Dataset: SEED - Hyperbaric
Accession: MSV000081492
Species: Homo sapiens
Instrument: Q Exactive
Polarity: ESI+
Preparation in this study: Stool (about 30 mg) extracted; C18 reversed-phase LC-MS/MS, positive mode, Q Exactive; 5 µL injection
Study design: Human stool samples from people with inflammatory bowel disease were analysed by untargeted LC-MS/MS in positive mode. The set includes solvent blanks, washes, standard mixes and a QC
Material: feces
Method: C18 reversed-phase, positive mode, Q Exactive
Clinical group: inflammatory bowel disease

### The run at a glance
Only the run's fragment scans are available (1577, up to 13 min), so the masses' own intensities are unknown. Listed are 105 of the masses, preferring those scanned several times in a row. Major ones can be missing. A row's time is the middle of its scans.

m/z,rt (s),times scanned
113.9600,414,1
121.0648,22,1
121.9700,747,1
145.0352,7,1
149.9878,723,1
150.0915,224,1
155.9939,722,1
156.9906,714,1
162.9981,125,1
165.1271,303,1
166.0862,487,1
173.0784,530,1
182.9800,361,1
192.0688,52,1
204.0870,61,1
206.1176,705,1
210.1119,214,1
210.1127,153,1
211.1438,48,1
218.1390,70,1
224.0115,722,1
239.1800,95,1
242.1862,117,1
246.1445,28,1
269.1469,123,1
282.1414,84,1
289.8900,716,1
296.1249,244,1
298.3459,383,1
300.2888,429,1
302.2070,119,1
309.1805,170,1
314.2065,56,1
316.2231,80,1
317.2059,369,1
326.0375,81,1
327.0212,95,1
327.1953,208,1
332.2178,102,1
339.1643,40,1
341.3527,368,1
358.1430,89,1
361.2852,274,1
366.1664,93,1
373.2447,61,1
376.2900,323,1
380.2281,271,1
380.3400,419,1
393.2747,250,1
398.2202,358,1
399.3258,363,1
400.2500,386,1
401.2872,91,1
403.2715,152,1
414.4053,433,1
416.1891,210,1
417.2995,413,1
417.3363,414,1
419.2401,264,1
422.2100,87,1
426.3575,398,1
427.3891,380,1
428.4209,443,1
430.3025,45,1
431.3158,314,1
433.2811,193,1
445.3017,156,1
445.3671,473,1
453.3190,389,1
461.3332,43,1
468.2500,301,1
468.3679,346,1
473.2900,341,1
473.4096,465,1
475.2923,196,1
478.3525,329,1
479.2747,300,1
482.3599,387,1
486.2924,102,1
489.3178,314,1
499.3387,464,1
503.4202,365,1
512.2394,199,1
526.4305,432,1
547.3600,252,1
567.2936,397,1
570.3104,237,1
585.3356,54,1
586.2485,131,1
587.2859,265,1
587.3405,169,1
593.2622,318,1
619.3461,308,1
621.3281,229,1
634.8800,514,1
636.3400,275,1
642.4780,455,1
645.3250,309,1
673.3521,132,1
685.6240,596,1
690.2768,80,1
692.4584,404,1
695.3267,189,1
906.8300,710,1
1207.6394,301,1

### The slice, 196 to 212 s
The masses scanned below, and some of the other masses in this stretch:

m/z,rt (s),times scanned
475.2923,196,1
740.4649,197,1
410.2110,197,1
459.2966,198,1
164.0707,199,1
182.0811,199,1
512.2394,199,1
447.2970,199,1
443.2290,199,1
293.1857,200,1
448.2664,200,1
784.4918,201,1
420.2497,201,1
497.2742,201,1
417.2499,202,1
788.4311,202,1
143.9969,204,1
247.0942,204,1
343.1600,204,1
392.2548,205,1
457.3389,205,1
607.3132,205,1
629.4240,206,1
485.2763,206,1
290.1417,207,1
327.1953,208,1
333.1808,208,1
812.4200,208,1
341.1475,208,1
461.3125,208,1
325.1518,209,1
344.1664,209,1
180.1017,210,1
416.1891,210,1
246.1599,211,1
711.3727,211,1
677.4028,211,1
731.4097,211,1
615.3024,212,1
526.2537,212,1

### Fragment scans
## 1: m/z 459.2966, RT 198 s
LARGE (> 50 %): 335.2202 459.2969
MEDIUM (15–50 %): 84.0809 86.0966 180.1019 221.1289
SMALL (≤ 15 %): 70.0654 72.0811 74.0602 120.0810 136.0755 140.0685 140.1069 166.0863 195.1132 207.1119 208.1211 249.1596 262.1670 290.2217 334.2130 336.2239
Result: Tentative composition C25H39N4O4+. Another ion of the same compound would help confirm this.
Annotated peaks: m/z 459.2969 C25H39N4O4+ (precursor); m/z 334.2130 C18H28N3O3+; m/z 290.2217 C17H28N3O+; m/z 249.1596 C14H21N2O2+; m/z 221.1289 C12H17N2O2+; m/z 207.1119 C11H15N2O2+; m/z 195.1132 C10H15N2O2+; m/z 180.1019 C10H14NO2+; m/z 166.0863 C9H12NO2+; m/z 140.1069 C8H14NO+; m/z 140.0685 C5H8N4O+•; m/z 136.0755 C8H10NO+; m/z 120.0810 C8H10N+; m/z 86.0966 C5H12N+; m/z 84.0809 C5H10N+; m/z 74.0602 C3H8NO+; m/z 72.0811 C4H10N+; m/z 70.0654 C4H8N+

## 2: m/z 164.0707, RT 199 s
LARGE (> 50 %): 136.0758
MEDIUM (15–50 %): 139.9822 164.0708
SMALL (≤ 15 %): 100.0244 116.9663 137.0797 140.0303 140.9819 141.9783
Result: The ion is C9H10NO2+. Another ion of the same compound would help confirm this.
Annotated peaks: m/z 164.0708 C9H10NO2+ (precursor); m/z 136.0758 C8H10NO+ loss of CO

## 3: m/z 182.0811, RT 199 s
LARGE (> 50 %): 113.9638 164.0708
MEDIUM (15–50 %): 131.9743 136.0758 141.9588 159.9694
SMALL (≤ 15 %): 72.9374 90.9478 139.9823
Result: Tentative composition C9H12NO3+. Some main peaks are unassigned, so the spectrum may be mixed.

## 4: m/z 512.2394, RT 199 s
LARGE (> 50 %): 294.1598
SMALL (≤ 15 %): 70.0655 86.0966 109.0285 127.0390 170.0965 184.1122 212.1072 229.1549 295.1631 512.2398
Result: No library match. Ranked ion formulas (unconfirmed): C27H34N3O7+ 0.19. Low-mass fragments fit 170.0965 C12H12N+, 127.0390 C6H7O3+, 109.0285 C6H5O2+, 86.0966 C5H12N+, 70.0655 C4H8N+.

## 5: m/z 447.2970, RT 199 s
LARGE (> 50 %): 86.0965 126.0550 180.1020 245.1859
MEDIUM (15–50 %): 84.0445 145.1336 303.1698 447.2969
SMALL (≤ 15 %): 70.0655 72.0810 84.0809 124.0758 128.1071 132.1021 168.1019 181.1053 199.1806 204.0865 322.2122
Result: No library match. Ranked ion formulas (unconfirmed): C24H39N4O4+ 0.10. Low-mass fragments fit 145.1336 C7H17N2O+, 132.1021 C6H14NO2+, 128.1071 C7H14NO+, 126.0550 C6H8NO2+, 124.0758 C7H10NO+, 86.0965 C5H12N+, 84.0809 C5H10N+, 84.0445 C4H6NO+, 72.0810 C4H10N+, 70.0655 C4H8N+.

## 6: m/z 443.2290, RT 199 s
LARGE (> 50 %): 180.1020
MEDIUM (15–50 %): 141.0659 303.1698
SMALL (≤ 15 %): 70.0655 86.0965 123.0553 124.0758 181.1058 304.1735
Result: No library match. Ranked ion formulas (unconfirmed): C23H31N4O5+ 0.63. Top candidate: [M+H]+ of C23H30N4O5. Assuming C23H31N4O5+: fragments: 303.1698 C17H23N2O3+, 180.1020 C10H14NO2+, 141.0659 C6H9N2O2+, 124.0758 C7H10NO+, 123.0553 C6H7N2O+, 86.0965 C5H12N+, 70.0655 C4H8N+.

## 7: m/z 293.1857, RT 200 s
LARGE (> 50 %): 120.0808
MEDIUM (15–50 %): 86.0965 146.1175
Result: Likely formula C16H24N2O3 ([M+H]+, ion C16H25N2O3+). Likely class: Carboxylic acids and derivatives.
Ranked candidates for C16H24N2O3 [M+H]+: COC(=O)C(CC(C)C)NC(=O)C(N)Cc1ccccc1 46%; COC(=O)C(Cc1ccccc1)NC(=O)C(N)CC(C)C 7%; CCC(C)C(NC(=O)C(N)Cc1ccccc1)C(=O)OC (in silico) 3%; something else 44%
Annotated peaks: m/z 146.1175 C7H16NO2+; m/z 120.0808 C8H10N+; m/z 86.0965 C5H12N+

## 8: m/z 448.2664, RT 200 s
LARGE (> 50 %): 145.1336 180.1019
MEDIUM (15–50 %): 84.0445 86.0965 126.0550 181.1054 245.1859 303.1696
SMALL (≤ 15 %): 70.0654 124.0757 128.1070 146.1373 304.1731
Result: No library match. Formula: undetermined. Low-mass fragments fit 145.1336 C7H17N2O+, 128.1070 C7H14NO+, 126.0550 C6H8NO2+, 124.0757 C7H10NO+, 86.0965 C5H12N+, 84.0445 C4H6NO+, 70.0654 C4H8N+.

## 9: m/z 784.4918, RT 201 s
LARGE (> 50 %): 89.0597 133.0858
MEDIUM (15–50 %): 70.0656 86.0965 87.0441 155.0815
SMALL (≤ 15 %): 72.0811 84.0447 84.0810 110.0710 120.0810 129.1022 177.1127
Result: Tentative composition C34H74NO18+. Likely class: Organooxygen compounds.
Annotated peaks: m/z 177.1127 C8H17O4+; m/z 133.0858 C6H13O3+; m/z 89.0597 C4H9O2+; m/z 87.0441 C4H7O2+

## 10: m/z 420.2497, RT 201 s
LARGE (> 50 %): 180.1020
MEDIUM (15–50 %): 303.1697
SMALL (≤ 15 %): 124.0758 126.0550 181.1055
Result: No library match. Ranked ion formulas (unconfirmed): C22H34N3O5+ 0.35. Low-mass fragments fit 126.0550 C6H8NO2+, 124.0758 C7H10NO+.

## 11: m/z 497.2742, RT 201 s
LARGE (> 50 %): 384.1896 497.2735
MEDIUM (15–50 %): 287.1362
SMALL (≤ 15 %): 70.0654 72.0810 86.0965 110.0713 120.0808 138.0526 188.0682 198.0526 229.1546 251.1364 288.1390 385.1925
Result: Likely formula C25H38N4O5 ([M+Na]+, ion C25H38N4NaO5+). Likely class: Polypeptides.
Ranked candidates for C25H38N4O5 [M+Na]+: CCC(C)C(NC(=O)C1CCCN1C(=O)C(Cc1ccccc1)NC(=O)C(N)C(C)C)C(=O)O (in silico) 7%; CC(C)CC(NC(=O)C1CCCN1C(=O)C(Cc1ccccc1)NC(=O)C(N)C(C)C)C(=O)O (in silico) 6%; something else 87%
Annotated peaks: m/z 497.2735 C25H38N4NaO5+ (precursor); m/z 384.1896 C19H27N3NaO4+; m/z 251.1364 C11H20N2NaO3+; m/z 229.1546 C11H21N2O3+; m/z 198.0526 C10H9NNaO2+; m/z 188.0682 C9H11NNaO2+; m/z 138.0526 C5H9NNaO2+; m/z 120.0808 C8H10N+; m/z 110.0713 C5H8N3+; m/z 86.0965 C5H12N+; m/z 72.0810 C4H10N+; m/z 70.0654 C4H8N+

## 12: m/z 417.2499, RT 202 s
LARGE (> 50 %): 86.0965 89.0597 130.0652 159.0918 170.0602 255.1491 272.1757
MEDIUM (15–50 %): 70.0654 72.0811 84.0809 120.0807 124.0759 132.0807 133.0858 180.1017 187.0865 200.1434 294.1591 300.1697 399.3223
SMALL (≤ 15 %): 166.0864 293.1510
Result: [M+H]+ of C22H32N4O4; a weak lead is CCC(C)C(NC(=O)C(NC(=O)C(N)Cc1c[nH]c2ccccc12)C(C)C)C(=O)O or something close to it. A better scan would help confirm this.
Ranked candidates for C22H32N4O4 [M+H]+: CCC(C)C(NC(=O)C(NC(=O)C(N)Cc1c[nH]c2ccccc12)C(C)C)C(=O)O 30%; CC(C)CC(NC(=O)C(NC(=O)C(N)Cc1c[nH]c2ccccc12)C(C)C)C(=O)O 13%; something else 57%
Annotated peaks: m/z 300.1697 C17H22N3O2+; m/z 272.1757 C16H22N3O+; m/z 255.1491 C16H19N2O+; m/z 200.1434 C14H18N+; m/z 187.0865 C11H11N2O+; m/z 180.1017 C10H14NO2+; m/z 170.0602 C11H8NO+; m/z 166.0864 C9H12NO2+; m/z 159.0918 C10H11N2+; m/z 132.0807 C9H10N+; m/z 130.0652 C9H8N+; m/z 124.0759 C7H10NO+; m/z 120.0807 C8H10N+; m/z 86.0965 C5H12N+; m/z 84.0809 C5H10N+; m/z 72.0811 C4H10N+; m/z 70.0654 C4H8N+

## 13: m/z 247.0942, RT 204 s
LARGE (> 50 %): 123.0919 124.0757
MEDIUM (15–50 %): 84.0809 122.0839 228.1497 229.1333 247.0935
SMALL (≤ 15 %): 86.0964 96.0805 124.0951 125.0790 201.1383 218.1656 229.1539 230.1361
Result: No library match. Formula: undetermined. Low-mass fragments fit 124.0757 C7H10NO+, 123.0919 C7H11N2+, 96.0805 C6H10N+, 86.0964 C5H12N+, 84.0809 C5H10N+.

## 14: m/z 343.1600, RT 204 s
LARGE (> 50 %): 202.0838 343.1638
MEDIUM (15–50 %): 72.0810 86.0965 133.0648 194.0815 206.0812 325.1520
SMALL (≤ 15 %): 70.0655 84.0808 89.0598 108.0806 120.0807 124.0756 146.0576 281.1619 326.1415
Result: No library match. Ranked ion formulas (unconfirmed): C14H23N4O6+ 0.53. Top candidate: [M+H]+ of C14H22N4O6. Assuming C14H23N4O6+: fragments: 325.1520 C14H21N4O5+, 281.1619 C13H21N4O3+, 206.0812 C11H12NO3+, 194.0815 C10H12NO3+, 133.0648 C9H9O+, 124.0756 C7H10NO+, 120.0807 C8H10N+, 108.0806 C7H10N+, 89.0598 C4H9O2+, 86.0965 C5H12N+, 84.0808 C5H10N+, 72.0810 C4H10N+, 70.0655 C4H8N+.

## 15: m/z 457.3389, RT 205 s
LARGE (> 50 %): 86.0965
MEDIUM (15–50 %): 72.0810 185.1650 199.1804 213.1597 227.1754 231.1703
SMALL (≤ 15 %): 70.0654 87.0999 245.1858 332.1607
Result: Likely formula C23H44N4O5 ([M+H]+, ion C23H45N4O5+).
Annotated peaks: m/z 245.1858 C12H25N2O3+; m/z 231.1703 C11H23N2O3+; m/z 227.1754 C12H23N2O2+; m/z 213.1597 C11H21N2O2+; m/z 199.1804 C11H23N2O+; m/z 185.1650 C10H21N2O+; m/z 86.0965 C5H12N+; m/z 72.0810 C4H10N+; m/z 70.0654 C4H8N+

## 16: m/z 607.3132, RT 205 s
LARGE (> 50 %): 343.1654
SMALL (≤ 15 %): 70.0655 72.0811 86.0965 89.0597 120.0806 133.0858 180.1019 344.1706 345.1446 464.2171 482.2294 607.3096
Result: Tentative composition C33H43N4O7+.
Annotated peaks: m/z 607.3096 C33H43N4O7+ (precursor); m/z 482.2294 C26H32N3O6+; m/z 464.2171 C26H30N3O5+; m/z 345.1446 C18H21N2O5+; m/z 343.1654 C19H23N2O4+; m/z 180.1019 C10H14NO2+; m/z 120.0806 C8H10N+; m/z 86.0965 C5H12N+; m/z 72.0811 C4H10N+; m/z 70.0655 C4H8N+

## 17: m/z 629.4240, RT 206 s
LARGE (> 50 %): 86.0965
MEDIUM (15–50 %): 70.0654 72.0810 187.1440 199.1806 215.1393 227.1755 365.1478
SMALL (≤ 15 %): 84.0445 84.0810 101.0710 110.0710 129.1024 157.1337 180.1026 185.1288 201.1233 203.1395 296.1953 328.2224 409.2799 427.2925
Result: Likely formula C30H56N6O8 ([M+H]+, ion C30H57N6O8+). Likely class: Carboxylic acids and derivatives.
Annotated peaks: m/z 427.2925 C21H39N4O5+; m/z 328.2224 C16H30N3O4+; m/z 227.1755 C12H23N2O2+; m/z 215.1393 C10H19N2O3+; m/z 203.1395 C9H19N2O3+; m/z 201.1233 C9H17N2O3+; m/z 199.1806 C11H23N2O+; m/z 187.1440 C9H19N2O2+; m/z 185.1288 C9H17N2O2+; m/z 180.1026 C10H14NO2+; m/z 157.1337 C8H17N2O+; m/z 129.1024 C6H13N2O+; m/z 110.0710 C5H8N3+; m/z 101.0710 C4H9N2O+; m/z 86.0965 C5H12N+; m/z 84.0810 C5H10N+; m/z 84.0445 C4H6NO+; m/z 72.0810 C4H10N+; m/z 70.0654 C4H8N+

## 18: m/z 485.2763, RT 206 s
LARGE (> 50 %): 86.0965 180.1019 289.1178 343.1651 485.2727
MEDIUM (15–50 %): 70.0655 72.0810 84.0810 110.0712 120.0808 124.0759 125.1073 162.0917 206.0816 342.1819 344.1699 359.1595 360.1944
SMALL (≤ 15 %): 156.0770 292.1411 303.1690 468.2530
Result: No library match. Ranked ion formulas (unconfirmed): C26H37N4O5+ 0.36. Low-mass fragments fit 156.0770 C6H10N3O2+, 125.1073 C7H13N2+, 124.0759 C7H10NO+, 120.0808 C8H10N+, 110.0712 C5H8N3+, 86.0965 C5H12N+, 84.0810 C5H10N+, 72.0810 C4H10N+, 70.0655 C4H8N+.

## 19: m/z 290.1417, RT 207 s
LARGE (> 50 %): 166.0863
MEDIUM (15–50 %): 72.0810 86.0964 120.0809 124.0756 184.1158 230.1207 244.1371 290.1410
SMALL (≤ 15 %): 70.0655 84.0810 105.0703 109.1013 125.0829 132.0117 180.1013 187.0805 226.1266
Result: Likely formula C13H23NO4S ([M+H]+, ion C13H24NO4S+).
Annotated peaks: m/z 290.1410 C13H24NO4S+ (precursor); m/z 244.1371 C12H22NO2S+ loss of CH2O2; m/z 230.1207 C11H20NO2S+ loss of C2H4O2; m/z 226.1266 C12H20NOS+ loss of CH2O2 + H2O; m/z 184.1158 C10H18NS+; m/z 180.1013 C10H14NO2+; m/z 166.0863 C9H12NO2+; m/z 132.0117 C4H6NO2S+; m/z 124.0756 C7H10NO+; m/z 120.0809 C8H10N+; m/z 109.1013 C8H13+; m/z 105.0703 C8H9+; m/z 86.0964 C5H12N+; m/z 84.0810 C5H10N+; m/z 72.0810 C4H10N+; m/z 70.0655 C4H8N+

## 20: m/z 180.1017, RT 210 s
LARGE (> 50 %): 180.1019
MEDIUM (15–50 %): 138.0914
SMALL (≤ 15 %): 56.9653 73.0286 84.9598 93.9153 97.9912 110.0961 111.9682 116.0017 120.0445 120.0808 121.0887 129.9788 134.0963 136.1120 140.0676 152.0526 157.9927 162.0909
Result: The ion is C10H14NO2+.
Annotated peaks: m/z 180.1019 C10H14NO2+ (precursor); m/z 162.0909 C10H12NO+ loss of H2O; m/z 138.0914 C8H12NO+ loss of C2H2O; m/z 136.1120 C9H14N+ loss of CO2; m/z 134.0963 C9H12N+ loss of CH2O2; m/z 121.0887 C8H11N+•; m/z 120.0808 C8H10N+ loss of C2H4O2; m/z 120.0445 C7H6NO+ loss of C3H8O; m/z 110.0961 C7H12N+ loss of C3H2O2; m/z 73.0286 C3H5O2+

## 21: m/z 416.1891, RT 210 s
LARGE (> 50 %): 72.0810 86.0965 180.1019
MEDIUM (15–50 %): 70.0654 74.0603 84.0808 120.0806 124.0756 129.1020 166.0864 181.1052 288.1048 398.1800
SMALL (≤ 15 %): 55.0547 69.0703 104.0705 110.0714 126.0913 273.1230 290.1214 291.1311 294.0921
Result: Tentative composition C21H24F2N5O2+.
Annotated peaks: m/z 398.1800 C21H22F2N5O+ loss of H2O; m/z 294.0921 C18H13FNO2+; m/z 291.1311 C16H17F2N2O+; m/z 290.1214 C14H14F2N5+; m/z 288.1048 C14H12F2N5+; m/z 180.1019 C10H14NO2+; m/z 166.0864 C9H12NO2+; m/z 129.1020 C6H13N2O+; m/z 126.0913 C7H12NO+; m/z 124.0756 C7H10NO+; m/z 120.0806 C8H10N+; m/z 110.0714 C5H8N3+; m/z 104.0705 C4H10NO2+; m/z 86.0965 C5H12N+; m/z 84.0808 C5H10N+; m/z 74.0603 C3H8NO+; m/z 72.0810 C4H10N+; m/z 70.0654 C4H8N+; m/z 69.0703 C5H9+; m/z 55.0547 C4H7+

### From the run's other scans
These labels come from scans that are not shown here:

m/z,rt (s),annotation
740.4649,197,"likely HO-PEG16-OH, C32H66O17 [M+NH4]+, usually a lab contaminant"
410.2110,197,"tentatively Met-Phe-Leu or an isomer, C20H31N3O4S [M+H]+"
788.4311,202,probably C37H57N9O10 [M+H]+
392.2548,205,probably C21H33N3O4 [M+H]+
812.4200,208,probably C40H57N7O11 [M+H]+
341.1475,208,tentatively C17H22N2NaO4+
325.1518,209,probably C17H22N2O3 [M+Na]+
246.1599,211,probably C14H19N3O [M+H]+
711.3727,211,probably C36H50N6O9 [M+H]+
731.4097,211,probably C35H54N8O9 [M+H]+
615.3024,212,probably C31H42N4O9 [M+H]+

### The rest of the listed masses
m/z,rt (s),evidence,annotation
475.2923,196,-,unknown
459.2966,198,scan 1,tentatively C25H39N4O4+
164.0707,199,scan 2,probably C9H10NO2+
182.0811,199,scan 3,tentatively C9H12NO3+ (the spectrum may be mixed)
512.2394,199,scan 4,unknown
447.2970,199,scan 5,unknown
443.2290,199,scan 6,unknown
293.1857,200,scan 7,probably C16H24N2O3 [M+H]+
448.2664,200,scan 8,unknown
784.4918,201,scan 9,"tentatively C34H74NO18+, in a PEG-type series, so probably a contaminant"
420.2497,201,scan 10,unknown
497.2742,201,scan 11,probably C25H38N4O5 [M+Na]+
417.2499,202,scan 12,"tentatively CCC(C)C(NC(=O)C(NC(=O)C(N)Cc1c[nH]c2ccccc12)C(C)C)C(=O)O or an isomer, C22H32N4O4 [M+H]+"
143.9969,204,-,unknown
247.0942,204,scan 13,unknown
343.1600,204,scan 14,unknown
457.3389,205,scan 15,probably C23H44N4O5 [M+H]+
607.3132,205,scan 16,tentatively C33H43N4O7+
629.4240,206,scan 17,probably C30H56N6O8 [M+H]+
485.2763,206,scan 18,unknown
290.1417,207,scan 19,probably C13H23NO4S [M+H]+
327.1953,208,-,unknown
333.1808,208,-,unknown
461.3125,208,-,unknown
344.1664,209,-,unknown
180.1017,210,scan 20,C10H14NO2+
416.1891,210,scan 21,tentatively C21H24F2N5O2+
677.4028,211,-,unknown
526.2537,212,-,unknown